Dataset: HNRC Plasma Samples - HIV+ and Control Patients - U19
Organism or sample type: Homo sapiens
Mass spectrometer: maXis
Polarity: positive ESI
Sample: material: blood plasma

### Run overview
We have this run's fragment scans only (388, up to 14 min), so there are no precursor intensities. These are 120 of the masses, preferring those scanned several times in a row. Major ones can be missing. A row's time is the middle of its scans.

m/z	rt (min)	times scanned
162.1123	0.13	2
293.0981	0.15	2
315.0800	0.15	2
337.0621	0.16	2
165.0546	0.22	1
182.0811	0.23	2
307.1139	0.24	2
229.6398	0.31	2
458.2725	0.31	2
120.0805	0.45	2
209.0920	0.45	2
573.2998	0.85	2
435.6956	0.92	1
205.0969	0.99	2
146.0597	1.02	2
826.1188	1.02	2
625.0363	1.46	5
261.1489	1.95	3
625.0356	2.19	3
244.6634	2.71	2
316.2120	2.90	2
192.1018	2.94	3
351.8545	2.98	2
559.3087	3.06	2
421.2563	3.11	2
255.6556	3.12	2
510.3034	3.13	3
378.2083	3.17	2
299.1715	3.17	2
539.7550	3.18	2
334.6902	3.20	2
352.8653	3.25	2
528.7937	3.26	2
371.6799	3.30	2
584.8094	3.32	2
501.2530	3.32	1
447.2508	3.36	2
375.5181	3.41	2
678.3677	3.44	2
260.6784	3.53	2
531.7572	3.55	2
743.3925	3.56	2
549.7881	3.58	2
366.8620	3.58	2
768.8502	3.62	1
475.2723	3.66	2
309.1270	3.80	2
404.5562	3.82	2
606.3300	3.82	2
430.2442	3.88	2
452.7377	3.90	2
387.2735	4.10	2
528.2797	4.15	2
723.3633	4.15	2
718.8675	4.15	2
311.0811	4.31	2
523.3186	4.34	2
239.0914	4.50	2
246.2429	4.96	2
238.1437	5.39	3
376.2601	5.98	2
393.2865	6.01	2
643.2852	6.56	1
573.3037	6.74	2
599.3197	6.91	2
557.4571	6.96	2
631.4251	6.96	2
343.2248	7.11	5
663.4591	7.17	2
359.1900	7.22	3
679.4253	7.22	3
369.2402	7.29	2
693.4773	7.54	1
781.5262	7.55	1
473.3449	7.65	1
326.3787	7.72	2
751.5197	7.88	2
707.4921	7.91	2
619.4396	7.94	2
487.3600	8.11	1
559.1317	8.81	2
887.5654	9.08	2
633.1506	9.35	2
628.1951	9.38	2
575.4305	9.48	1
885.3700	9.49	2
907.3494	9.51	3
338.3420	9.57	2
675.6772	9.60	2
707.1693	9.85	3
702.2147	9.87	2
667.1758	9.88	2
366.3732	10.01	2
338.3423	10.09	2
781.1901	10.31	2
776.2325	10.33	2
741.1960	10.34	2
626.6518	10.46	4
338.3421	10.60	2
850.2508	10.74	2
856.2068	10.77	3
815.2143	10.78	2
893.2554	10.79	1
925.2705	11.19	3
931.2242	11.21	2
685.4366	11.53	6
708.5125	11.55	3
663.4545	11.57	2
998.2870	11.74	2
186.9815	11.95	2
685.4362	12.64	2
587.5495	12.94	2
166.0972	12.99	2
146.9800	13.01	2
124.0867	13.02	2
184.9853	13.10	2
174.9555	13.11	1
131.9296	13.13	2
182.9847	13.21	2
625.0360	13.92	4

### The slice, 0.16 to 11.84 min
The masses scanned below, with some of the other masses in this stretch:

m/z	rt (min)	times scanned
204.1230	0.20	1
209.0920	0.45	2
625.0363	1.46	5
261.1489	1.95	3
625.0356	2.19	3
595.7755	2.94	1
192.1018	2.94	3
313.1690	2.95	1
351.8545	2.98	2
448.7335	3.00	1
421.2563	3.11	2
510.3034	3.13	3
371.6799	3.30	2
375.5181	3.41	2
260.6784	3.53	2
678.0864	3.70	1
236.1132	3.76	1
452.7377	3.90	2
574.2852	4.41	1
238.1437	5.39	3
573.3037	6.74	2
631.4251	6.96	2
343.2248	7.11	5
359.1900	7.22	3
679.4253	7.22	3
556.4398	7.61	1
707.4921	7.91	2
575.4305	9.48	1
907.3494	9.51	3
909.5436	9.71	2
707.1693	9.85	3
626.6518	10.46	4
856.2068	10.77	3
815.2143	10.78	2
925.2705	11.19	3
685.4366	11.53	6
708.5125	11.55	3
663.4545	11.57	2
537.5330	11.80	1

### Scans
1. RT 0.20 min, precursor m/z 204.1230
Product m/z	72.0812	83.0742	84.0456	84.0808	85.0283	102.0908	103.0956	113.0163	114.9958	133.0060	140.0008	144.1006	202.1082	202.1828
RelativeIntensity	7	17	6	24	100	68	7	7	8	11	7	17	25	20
Best ion formula, uncertain: C9H18NO4+. This ion alone may not settle the call.
Peak assignments:
72.0812 = C4H10N+ loss of C5H8O4
84.0808 = C5H10N+ loss of C4H8O4
85.0283 = C4H5O2+ loss of C5H13NO2
102.0908 = C5H12NO+ loss of C4H6O3

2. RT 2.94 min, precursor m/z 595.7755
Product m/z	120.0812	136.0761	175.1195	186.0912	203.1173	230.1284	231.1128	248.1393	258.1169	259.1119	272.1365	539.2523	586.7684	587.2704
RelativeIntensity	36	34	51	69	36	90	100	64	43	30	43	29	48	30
Fragments with one fitting formula: 136.0761 C8H10NO+, 120.0812 C8H10N+. Commonly read as 136.0761 (tyrosine immonium), 120.0812 (phenylalanine immonium), though other structures fit. No formula scored well. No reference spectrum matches.

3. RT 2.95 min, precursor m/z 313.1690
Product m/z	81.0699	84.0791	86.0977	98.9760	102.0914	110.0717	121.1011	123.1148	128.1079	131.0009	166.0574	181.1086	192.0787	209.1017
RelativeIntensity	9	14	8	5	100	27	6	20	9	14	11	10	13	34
Fragments with one fitting formula: 121.1011 C9H13+, 102.0914 C5H12NO+, 81.0699 C6H9+. No formula scored well. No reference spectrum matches.

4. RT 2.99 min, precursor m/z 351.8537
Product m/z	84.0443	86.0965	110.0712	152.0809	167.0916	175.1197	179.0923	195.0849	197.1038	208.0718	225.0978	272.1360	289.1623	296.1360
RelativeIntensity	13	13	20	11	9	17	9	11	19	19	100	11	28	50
Fragments with one fitting formula: 86.0965 C5H12N+, 84.0443 C4H6NO+. No formula scored well. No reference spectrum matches.

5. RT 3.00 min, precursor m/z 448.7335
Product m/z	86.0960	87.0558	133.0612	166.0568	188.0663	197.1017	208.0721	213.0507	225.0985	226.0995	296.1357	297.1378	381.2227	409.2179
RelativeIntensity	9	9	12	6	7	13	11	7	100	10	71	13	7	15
Fragments with one fitting formula: 87.0558 C3H7N2O+, 86.0960 C5H12N+. No formula scored well. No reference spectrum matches.

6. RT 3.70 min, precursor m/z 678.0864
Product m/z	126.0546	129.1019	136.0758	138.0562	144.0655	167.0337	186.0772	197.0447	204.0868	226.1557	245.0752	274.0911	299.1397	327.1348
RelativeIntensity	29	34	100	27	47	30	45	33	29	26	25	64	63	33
Fragments with one fitting formula: 144.0655 C6H10NO3+, 136.0758 C8H10NO+. Commonly read as 136.0758 (tyrosine immonium), though other structures fit. No formula scored well. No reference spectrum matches.

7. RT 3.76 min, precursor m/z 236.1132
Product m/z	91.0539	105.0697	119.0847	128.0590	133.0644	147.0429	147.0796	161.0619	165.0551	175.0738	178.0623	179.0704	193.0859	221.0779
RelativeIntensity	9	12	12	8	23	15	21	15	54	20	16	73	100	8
Fragments with one fitting formula: 119.0847 C9H11+. No formula scored well. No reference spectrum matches.

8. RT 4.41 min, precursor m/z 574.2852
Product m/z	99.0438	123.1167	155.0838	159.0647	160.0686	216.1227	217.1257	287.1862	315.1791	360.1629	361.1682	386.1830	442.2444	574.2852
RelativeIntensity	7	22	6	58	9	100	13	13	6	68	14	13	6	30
Best ion formula, uncertain: C27H44NO12+.
Peak assignments:
99.0438 = C5H7O2+
123.1167 = C9H15+
159.0647 = C7H11O4+
216.1227 = C10H18NO4+
287.1862 = C15H27O5+
315.1791 = C16H27O6+
442.2444 = C22H36NO8+ loss of C5H8O4
574.2852 = precursor

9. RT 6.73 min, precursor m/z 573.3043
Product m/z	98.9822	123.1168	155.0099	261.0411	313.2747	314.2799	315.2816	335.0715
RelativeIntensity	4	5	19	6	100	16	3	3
Likely the lipid LPI 16:0 (C25H49O12P, [M+H]+).
Peak assignments:
123.1168 = C9H15+
155.0099 = C3H8O5P+
313.2747 = C19H37O3+

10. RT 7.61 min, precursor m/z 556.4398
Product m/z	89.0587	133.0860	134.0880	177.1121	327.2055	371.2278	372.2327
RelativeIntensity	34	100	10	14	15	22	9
Likely Octaethylene glycol monododecyl ether, CCCCCCCCCCCCOCCOCCOCCOCCOCCOCCOCCOCCO or a close isomer (C28H58O9, [M+NH4]+). Likely class: Organooxygen compounds.
Peak assignments:
89.0587 = C4H9O2+
133.0860 = C6H13O3+
177.1121 = C8H17O4+
371.2278 = C16H35O9+ loss of C12H27N

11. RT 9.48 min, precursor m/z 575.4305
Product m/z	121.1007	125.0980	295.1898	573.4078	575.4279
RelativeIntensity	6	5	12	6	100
Best ion formula, uncertain: C35H59O6+. This scan alone may not settle the call.
Peak assignments:
121.1007 = C9H13+
295.1898 = C17H27O4+
575.4279 = precursor
Possible structures for C35H58O6 [M+H]+ (probability):
0.20 Stigmasterol glucoside, CCC(C=CC(C)C1CCC2C3CC=C4CC(OC5OC(CO)C(O)C(O)C5O)CCC4(C)C3CCC12C)C(C)C
0.03 CC(C)CCCC(C)C1CCC2C3CC=C4CC(C(CCOCCO)(CC(=O)O)C(=O)O)CCC4(C)C3CCC12C
0.77 not listed

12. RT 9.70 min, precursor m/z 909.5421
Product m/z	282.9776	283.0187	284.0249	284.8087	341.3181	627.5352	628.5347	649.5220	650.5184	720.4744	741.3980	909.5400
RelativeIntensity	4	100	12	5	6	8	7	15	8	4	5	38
A weak lead: PI 38:4, C47H83O13P, [M+Na]+.
Peak assignments:
283.0187 = C6H13NaO9P+
627.5352 = C41H71O4+
649.5220 = C36H73O9+
741.3980 = C38H62O12P+
909.5400 = precursor

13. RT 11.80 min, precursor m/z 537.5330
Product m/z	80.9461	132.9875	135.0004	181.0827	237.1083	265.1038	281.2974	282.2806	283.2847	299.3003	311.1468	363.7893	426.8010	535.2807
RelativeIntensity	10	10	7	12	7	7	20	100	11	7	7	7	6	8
Best ion formula, uncertain: C34H69N2O2+. This scan alone may not settle the call.

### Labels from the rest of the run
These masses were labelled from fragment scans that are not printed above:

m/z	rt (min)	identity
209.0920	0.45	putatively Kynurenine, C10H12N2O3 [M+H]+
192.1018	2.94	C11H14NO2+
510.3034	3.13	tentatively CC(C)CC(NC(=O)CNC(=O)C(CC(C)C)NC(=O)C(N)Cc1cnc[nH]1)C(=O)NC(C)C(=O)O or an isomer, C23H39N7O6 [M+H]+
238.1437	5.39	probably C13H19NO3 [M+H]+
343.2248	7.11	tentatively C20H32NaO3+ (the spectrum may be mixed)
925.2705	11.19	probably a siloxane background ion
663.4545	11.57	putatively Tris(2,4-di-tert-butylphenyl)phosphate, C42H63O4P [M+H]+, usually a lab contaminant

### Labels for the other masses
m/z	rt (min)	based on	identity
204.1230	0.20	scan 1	tentatively C9H18NO4+
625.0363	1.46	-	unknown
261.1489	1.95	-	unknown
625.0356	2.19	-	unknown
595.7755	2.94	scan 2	unknown
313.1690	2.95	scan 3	unknown
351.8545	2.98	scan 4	unknown
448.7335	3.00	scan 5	unknown
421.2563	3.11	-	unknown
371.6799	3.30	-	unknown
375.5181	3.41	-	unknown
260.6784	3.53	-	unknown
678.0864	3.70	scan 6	unknown
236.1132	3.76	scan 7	unknown
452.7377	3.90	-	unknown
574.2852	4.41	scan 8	tentatively C27H44NO12+
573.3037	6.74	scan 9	likely LPI 16:0, C25H49O12P [M+H]+
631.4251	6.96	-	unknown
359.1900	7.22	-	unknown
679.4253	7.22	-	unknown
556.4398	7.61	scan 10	likely Octaethylene glycol monododecyl ether or an isomer, C28H58O9 [M+NH4]+, usually a lab contaminant
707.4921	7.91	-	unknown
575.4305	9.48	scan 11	tentatively C35H59O6+
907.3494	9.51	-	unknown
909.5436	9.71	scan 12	tentatively PI 38:4, C47H83O13P [M+Na]+
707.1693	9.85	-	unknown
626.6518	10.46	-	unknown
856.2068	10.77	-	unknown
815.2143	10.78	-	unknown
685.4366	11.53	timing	probably [M+Na]+ of the molecule that gives 663.4545 (putatively Tris(2,4-di-tert-butylphenyl)phosphate), usually a lab contaminant
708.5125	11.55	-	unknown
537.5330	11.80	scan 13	tentatively C34H69N2O2+

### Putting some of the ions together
- At 11.57 min, 2 masses probably come from one molecule, putatively Tris(2,4-di-tert-butylphenyl)phosphate (C42H63O4P), usually a lab contaminant: 663.4545 [M+H]+ and 685.4366 [M+Na]+.